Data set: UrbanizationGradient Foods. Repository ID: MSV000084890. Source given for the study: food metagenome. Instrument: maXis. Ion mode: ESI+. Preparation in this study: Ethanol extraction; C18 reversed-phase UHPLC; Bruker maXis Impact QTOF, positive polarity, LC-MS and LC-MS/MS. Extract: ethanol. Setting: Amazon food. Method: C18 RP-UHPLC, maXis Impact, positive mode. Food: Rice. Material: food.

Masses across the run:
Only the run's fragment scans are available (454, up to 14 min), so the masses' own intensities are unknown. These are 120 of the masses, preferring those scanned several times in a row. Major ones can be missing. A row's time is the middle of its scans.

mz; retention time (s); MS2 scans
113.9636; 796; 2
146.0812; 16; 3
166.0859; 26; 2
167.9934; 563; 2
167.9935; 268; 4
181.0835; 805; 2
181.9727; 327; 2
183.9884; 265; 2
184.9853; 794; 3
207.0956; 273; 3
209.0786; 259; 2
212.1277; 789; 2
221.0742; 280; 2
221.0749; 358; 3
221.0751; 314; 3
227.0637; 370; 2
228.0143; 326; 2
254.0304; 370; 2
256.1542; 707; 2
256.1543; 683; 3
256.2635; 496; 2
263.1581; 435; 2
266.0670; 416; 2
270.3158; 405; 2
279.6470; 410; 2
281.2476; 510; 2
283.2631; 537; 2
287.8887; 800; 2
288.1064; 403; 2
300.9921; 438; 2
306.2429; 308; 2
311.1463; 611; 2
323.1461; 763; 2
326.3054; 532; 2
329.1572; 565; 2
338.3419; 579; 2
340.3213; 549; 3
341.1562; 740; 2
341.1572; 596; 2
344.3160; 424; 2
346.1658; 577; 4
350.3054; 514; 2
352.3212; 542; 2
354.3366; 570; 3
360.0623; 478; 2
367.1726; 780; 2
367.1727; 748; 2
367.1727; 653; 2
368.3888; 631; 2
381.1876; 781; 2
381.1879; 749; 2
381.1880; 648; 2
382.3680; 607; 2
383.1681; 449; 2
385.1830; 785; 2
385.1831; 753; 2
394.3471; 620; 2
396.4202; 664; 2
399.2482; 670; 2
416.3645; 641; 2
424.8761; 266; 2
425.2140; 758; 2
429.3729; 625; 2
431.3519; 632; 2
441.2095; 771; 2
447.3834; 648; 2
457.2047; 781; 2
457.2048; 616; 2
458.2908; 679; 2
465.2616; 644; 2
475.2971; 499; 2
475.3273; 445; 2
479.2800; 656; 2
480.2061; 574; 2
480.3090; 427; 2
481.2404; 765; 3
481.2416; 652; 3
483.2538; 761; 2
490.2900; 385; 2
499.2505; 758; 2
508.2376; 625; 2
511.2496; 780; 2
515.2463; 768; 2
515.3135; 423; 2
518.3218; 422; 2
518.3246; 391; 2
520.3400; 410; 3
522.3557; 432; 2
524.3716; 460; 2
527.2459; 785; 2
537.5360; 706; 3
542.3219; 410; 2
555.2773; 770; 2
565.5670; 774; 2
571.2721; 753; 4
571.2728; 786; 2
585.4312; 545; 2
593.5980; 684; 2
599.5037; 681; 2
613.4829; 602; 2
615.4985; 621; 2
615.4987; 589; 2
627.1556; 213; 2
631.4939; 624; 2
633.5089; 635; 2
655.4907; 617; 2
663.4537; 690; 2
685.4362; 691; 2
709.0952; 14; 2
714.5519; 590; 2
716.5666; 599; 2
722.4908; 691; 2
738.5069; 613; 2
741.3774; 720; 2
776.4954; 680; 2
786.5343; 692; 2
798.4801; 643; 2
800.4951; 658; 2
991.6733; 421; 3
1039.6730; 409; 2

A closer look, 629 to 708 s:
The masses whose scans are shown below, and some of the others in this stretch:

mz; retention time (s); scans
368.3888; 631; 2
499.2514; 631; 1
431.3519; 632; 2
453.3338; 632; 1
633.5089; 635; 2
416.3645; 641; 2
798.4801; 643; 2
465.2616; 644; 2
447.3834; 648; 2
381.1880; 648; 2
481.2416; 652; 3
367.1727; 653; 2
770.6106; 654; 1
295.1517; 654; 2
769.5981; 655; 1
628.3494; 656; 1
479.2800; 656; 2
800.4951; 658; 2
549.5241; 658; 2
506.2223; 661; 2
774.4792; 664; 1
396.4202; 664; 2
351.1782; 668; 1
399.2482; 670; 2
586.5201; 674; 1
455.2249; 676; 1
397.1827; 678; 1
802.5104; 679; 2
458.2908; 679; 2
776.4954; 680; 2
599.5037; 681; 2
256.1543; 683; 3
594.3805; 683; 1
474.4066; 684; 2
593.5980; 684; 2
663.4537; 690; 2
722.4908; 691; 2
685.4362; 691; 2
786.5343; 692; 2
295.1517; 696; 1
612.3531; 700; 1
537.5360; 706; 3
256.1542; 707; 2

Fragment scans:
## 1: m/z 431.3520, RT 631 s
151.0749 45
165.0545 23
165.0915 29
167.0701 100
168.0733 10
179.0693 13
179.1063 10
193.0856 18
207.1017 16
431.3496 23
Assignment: Ion formula probably C28H47O3+. Confidence 0.72.
Candidates for C28H46O3 [M+H]+, with the chance of each:
- 0.11 CC1=C(C)C2=C(CCC(C)(CCCC(C)CCCC(C)CCCC(C)C)O2)C(=O)C1=O
- 0.06 CC(=CCC1=C(O)C(C)=C(C)C(=O)C1=O)CCCC(C)CCCC(C)CCCC(C)C
- 0.05 Cc1c(O)cc2c(c1C)OC(C)(CCCC(C)CCCC(C)CCCC(C)C)CC2=O
- 0.03 Cc1c(O)cc2c(c1C=O)OC(C)(CCCC(C)CCCC(C)CCCC(C)C)CC2
- 0.75 none of these
Peak formulas, by exact mass:
- 151.0749 C9H11O2+
- 165.0545 C9H9O3+
- 165.0915 C10H13O2+
- 167.0701 C9H11O3+
- 179.0693 C10H11O3+
- 179.1063 C11H15O2+
- 193.0856 C11H13O3+
- 207.1017 C12H15O3+
- 431.3496 precursor

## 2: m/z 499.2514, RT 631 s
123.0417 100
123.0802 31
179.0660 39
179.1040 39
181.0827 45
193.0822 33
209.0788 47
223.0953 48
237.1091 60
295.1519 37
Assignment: No formula scored well. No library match.

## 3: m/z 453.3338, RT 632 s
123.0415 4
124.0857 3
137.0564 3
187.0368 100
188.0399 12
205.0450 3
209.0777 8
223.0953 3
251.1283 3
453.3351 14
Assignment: Ion formula probably C28H46NaO3+. Another ion of the same compound would help confirm this. Confidence 0.70.
Peak formulas, by exact mass:
- 187.0368 C9H8NaO3+
- 453.3351 precursor

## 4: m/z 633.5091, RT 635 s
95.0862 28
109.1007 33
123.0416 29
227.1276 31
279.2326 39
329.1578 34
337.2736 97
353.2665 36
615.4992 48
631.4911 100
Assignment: Composition C39H69O6+; not identified further.

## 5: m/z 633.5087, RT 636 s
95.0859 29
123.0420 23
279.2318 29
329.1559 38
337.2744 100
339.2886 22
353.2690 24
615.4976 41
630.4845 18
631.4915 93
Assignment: Tentatively CCCCCC=CCC=CCCCCCCCC(=O)OCC(COO)OC(=O)CCCCCCCC=CCC=CCCCCC or a related isomer (C39H68O6, [M+H]+). Confidence 0.52. Class: Glycerolipids.
Peak formulas, by exact mass:
- 95.0859 C7H11+
- 279.2318 C18H31O2+
- 337.2744 C21H37O3+
- 339.2886 C21H39O3+
- 353.2690 C21H37O4+
- 615.4976 C39H67O5+

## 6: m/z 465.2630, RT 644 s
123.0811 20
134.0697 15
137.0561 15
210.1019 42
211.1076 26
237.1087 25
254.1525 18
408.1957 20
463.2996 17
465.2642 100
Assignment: No formula scored well. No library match.

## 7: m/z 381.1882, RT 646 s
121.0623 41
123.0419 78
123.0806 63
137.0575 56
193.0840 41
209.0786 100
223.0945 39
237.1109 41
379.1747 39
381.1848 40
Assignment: Ion formula probably C18H30NaO7+. The call may need more than this one scan. Confidence 0.60.
Peak formulas, by exact mass:
- 121.0623 C6H10NaO+
- 193.0840 C9H14NaO3+
- 223.0945 C10H16NaO4+
- 381.1848 precursor

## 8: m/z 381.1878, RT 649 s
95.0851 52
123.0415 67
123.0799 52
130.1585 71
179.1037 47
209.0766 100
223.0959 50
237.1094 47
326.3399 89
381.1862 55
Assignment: Ion formula probably C18H30NaO7+. The call may need more than this one scan. Confidence 0.55.
Peak formulas, by exact mass:
- 95.0851 C7H11+
- 179.1037 C9H16NaO2+
- 223.0959 C12H15O4+
- 381.1862 precursor

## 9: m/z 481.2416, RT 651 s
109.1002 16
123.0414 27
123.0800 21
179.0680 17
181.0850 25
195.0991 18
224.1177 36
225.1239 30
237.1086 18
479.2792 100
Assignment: No formula scored well. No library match.

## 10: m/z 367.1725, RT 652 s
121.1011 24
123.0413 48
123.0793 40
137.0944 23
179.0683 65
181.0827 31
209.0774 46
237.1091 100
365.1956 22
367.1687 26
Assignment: Ion formula probably C17H28NaO7+. This scan alone may not settle the call. Confidence 0.73.
Peak formulas, by exact mass:
- 121.1011 C9H13+
- 137.0944 C7H14NaO+
- 179.0683 C8H12NaO3+
- 181.0827 C8H14NaO3+
- 367.1687 precursor

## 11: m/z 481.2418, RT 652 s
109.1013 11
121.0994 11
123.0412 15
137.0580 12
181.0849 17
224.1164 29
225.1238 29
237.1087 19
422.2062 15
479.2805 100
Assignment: Fragments with one fitting formula: 109.1013 C8H13+. No formula scored well. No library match.

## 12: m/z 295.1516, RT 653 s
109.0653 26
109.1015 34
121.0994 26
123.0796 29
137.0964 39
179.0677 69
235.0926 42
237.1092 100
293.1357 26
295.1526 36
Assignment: Fragments with one fitting formula: 137.0964 C9H13O+, 109.1015 C8H13+, 109.0653 C7H9O+. No formula scored well. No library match.

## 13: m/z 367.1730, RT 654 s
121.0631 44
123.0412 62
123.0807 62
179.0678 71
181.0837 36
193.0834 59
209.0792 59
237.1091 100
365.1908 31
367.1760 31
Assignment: Ion formula probably C17H28NaO7+. This scan alone may not settle the call. Confidence 0.70.
Peak formulas, by exact mass:
- 121.0631 C6H10NaO+
- 179.0678 C8H12NaO3+
- 181.0837 C8H14NaO3+
- 193.0834 C9H14NaO3+
- 367.1760 precursor

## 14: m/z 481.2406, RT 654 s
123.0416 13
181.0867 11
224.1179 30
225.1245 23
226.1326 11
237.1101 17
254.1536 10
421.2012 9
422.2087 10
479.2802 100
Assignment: Ion formula probably C23H38NaO9+.

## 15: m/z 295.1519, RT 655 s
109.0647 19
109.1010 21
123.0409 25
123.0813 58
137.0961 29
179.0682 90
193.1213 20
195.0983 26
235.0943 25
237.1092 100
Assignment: Fragments with one fitting formula: 137.0961 C9H13O+, 109.1010 C8H13+, 109.0647 C7H9O+. Formula candidates: C14H22F3O3+ 0.14. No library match.

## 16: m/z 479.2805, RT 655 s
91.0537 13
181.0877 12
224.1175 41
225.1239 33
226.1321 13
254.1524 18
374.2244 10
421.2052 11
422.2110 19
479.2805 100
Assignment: Fragments with one fitting formula: 91.0537 C7H7+. No formula scored well. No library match.

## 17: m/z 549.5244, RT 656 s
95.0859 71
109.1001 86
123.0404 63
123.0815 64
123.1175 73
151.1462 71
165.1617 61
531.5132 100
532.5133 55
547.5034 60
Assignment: Ion formula probably C36H69O3+. This scan alone may not settle the call.

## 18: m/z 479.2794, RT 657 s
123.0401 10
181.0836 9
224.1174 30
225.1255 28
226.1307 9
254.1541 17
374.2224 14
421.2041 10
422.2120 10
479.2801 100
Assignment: No formula scored well. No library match.

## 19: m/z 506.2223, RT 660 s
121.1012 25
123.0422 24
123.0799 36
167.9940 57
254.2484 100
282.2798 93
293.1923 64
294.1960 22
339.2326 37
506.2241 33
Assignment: Fragments with one fitting formula: 121.1012 C9H13+. No formula scored well. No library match.

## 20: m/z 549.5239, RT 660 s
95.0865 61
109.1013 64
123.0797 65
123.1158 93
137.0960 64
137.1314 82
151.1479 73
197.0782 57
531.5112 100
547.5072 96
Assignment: Ion formula probably C36H69O3+. This scan alone may not settle the call.

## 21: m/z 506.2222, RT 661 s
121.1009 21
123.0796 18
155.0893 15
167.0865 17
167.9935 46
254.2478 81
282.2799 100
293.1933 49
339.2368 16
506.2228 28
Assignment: Fragments with one fitting formula: 121.1009 C9H13+. No formula scored well. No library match.

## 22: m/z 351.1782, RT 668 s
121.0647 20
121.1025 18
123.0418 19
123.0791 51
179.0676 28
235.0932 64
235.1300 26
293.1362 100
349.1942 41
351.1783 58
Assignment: Ion formula probably C17H28NaO6+. This scan alone may not settle the call. Confidence 0.72.
Peak formulas, by exact mass:
- 121.0647 C8H9O+
- 179.0676 C8H12NaO3+
- 235.0932 C11H16NaO4+
- 235.1300 C12H20NaO3+
- 293.1362 C14H22NaO5+
- 351.1783 precursor

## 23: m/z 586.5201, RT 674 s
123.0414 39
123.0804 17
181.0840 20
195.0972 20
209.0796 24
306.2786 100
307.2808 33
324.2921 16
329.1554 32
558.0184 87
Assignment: Ion formula probably C38H68NO3+. Some main peaks are unassigned, so the spectrum may be mixed.

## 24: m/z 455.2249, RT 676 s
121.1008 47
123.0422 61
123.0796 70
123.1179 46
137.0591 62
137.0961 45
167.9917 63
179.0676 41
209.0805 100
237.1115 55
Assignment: Likely formula C21H36O9 ([M+Na]+, ion C21H36NaO9+). Confidence 0.70.
Peak formulas, by exact mass:
- 121.1008 C9H13+
- 137.0961 C9H13O+
- 179.0676 C8H12NaO3+

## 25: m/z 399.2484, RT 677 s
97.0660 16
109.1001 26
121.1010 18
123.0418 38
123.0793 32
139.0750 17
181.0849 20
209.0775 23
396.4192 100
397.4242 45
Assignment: Fragments with one fitting formula: 121.1010 C9H13+. No formula scored well. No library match.

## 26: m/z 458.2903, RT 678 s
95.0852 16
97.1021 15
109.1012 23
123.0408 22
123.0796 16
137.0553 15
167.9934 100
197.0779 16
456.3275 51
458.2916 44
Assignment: Fragments with one fitting formula: 109.1012 C8H13+, 95.0852 C7H11+. No formula scored well. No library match.

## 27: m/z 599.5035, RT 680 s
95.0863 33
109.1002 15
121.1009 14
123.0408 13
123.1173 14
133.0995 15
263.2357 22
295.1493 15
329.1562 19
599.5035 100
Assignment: Composition C39H67O4+; not identified further.

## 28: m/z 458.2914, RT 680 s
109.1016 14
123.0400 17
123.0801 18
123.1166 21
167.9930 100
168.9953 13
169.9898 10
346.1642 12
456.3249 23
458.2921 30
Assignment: Fragments with one fitting formula: 123.1166 C9H15+, 109.1016 C8H13+. No formula scored well. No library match.

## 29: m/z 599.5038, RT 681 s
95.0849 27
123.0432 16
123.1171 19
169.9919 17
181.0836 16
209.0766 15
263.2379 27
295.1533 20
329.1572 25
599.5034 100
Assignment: Ion formula probably C39H67O4+.

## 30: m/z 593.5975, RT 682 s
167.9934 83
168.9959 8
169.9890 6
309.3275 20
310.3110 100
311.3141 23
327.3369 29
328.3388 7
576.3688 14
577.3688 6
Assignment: Tentatively CCCCCCCCCCCCCCCCCC(=O)NCCNC(=O)CCCCCCCCCCCCCCCCC or a related isomer (C38H76N2O2, [M+H]+). Confidence 0.61.
Peak formulas, by exact mass:
- 309.3275 C20H41N2+
- 310.3110 C20H40NO+
- 327.3369 C20H43N2O+

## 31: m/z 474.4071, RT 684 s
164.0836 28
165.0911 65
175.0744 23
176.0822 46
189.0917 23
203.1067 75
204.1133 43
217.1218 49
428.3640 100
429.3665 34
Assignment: Losses from the precursor: C2H6O to 428.3640. Formula candidates: C27H57NO3P+ 0.15. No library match.

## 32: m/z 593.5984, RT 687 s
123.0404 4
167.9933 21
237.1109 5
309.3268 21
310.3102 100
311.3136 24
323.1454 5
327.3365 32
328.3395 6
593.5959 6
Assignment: Tentatively CCCCCCCCCCCCCCCCCC(=O)NCCNC(=O)CCCCCCCCCCCCCCCCC or a related isomer (C38H76N2O2, [M+H]+). Confidence 0.65.
Peak formulas, by exact mass:
- 309.3268 C20H41N2+
- 310.3102 C20H40NO+
- 327.3365 C20H43N2O+
- 593.5959 precursor

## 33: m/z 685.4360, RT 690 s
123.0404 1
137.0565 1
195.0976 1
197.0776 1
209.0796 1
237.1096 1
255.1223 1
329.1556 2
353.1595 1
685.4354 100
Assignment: Ion formula probably C42H63NaO4P+. Another ion of the same compound would help confirm this.

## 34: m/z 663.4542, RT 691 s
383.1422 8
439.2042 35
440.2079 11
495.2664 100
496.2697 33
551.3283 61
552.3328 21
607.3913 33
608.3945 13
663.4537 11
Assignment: [M+H]+, C42H63O4P, CC(C)(C)c1ccc(OP(=O)(Oc2ccc(C(C)(C)C)cc2C(C)(C)C)Oc2ccc(C(C)(C)C)cc2C(C)(C)C)c(C(C)(C)C)c1, Tris(2,4-di-tert-butylphenyl)phosphate [level 2]. Compound class: Organic phosphoric acids and derivatives.
Peak formulas, by exact mass:
- 383.1422 C22H24O4P+
- 439.2042 C26H32O4P+
- 495.2664 C30H40O4P+
- 551.3283 C34H48O4P+
- 607.3913 C38H56O4P+
- 663.4537 precursor

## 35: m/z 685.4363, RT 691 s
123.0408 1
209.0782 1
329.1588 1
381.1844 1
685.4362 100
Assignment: Elutes with scan 34, and together they fit one molecule, C42H63O4P, as [M+H]+ there and [M+Na]+ here. So this ion is probably C42H63NaO4P+.

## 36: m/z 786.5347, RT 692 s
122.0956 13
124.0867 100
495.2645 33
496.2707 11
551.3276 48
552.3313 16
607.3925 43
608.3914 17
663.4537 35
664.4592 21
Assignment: Fragments with one fitting formula: 124.0867 C6H10N3+. No formula scored well. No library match.

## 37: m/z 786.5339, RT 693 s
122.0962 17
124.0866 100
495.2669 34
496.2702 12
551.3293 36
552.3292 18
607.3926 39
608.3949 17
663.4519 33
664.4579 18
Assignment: Fragments with one fitting formula: 124.0866 C6H10N3+, 122.0962 C8H12N+. No formula scored well. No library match.

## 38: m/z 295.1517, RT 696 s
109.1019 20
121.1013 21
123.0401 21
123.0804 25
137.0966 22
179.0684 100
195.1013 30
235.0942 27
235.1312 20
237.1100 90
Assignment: Tentatively Puromycin aminonucleoside, CN(C)c1ncnc2c1ncn2C1OC(CO)C(N)C1O (C12H18N6O3, [M+H]+). The call may need more than this one scan. Confidence 0.55.
Candidates for C12H18N6O3 [M+H]+, with the chance of each:
- 0.55 Puromycin aminonucleoside, CN(C)c1ncnc2c1ncn2C1OC(CO)C(N)C1O
- 0.04 CN(C)c1ncnc2c1ncn2C1OC(CO)C(O)C1N
- 0.41 none of these
Peak formulas, by exact mass:
- 109.1019 C8H13+
- 179.0684 C6H7N6O+
- 235.0942 C9H11N6O2+

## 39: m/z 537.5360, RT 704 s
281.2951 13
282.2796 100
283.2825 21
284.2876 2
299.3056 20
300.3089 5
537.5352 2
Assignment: Tentatively N-[2-(hexadecanoylamino)ethyl]hexadecanamide, CCCCCCCCCCCCCCCC(=O)NCCNC(=O)CCCCCCCCCCCCCCC or a related isomer (C34H68N2O2, [M+H]+). Confidence 0.68. Class: Fatty Acyls.
Peak formulas, by exact mass:
- 281.2951 C18H37N2+
- 282.2796 C18H36NO+
- 299.3056 C18H39N2O+
- 537.5352 precursor

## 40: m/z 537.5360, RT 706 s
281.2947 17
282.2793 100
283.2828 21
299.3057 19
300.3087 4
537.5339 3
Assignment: Tentatively N-[2-(hexadecanoylamino)ethyl]hexadecanamide, CCCCCCCCCCCCCCCC(=O)NCCNC(=O)CCCCCCCCCCCCCCC or a related isomer (C34H68N2O2, [M+H]+). Confidence 0.68. Class: Fatty Acyls.
Peak formulas, by exact mass:
- 281.2947 C18H37N2+
- 282.2793 C18H36NO+
- 299.3057 C18H39N2O+
- 537.5339 precursor

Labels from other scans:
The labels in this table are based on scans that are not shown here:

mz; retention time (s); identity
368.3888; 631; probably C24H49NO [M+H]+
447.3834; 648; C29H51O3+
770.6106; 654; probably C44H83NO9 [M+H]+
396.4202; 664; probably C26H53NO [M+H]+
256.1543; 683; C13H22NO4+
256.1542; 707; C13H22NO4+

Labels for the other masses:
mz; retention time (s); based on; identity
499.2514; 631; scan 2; unassigned
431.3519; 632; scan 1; tentatively C28H47O3+
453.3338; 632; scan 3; tentatively C28H46NaO3+
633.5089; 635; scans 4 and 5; tentatively CCCCCC=CCC=CCCCCCCCC(=O)OCC(COO)OC(=O)CCCCCCCC=CCC=CCCCCC or an isomer, C39H68O6 [M+H]+
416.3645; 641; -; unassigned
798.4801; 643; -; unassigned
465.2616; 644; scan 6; unassigned
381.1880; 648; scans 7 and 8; tentatively C18H30NaO7+
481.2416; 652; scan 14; tentatively C23H38NaO9+
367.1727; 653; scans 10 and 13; tentatively C17H28NaO7+
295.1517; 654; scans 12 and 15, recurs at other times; unassigned (perhaps background, or a peak's tail)
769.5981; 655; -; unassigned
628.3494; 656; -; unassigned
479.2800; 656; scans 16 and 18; unassigned
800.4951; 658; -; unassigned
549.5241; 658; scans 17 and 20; tentatively C36H69O3+
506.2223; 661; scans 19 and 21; unassigned
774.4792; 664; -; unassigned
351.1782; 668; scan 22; tentatively C17H28NaO6+
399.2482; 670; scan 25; unassigned
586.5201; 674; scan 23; tentatively C38H68NO3+ (the spectrum may be mixed)
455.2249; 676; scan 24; probably C21H36O9 [M+Na]+
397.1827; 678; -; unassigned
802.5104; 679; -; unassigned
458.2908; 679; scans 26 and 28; unassigned
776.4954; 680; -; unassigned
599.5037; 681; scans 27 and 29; probably C39H67O4+
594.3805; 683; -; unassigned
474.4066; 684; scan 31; unassigned
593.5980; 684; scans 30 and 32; tentatively CCCCCCCCCCCCCCCCCC(=O)NCCNC(=O)CCCCCCCCCCCCCCCCC or an isomer, C38H76N2O2 [M+H]+, usually a lab contaminant
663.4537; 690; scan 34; putatively Tris(2,4-di-tert-butylphenyl)phosphate, C42H63O4P [M+H]+, usually a lab contaminant
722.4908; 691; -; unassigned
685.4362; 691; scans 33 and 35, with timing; probably [M+Na]+ of the molecule that gives 663.4537 (putatively Tris(2,4-di-tert-butylphenyl)phosphate), usually a lab contaminant
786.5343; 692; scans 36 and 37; unassigned
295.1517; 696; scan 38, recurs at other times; tentatively Puromycin aminonucleoside, C12H18N6O3 [M+H]+ (perhaps background, or a peak's tail)
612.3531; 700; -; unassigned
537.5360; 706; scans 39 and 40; tentatively N-[2-(hexadecanoylamino)ethyl]hexadecanamide or an isomer, C34H68N2O2 [M+H]+, usually a lab contaminant

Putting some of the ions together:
- At 690 s, 2 masses probably come from one molecule, putatively Tris(2,4-di-tert-butylphenyl)phosphate (C42H63O4P), usually a lab contaminant: 663.4537 [M+H]+ and 685.4362 [M+Na]+.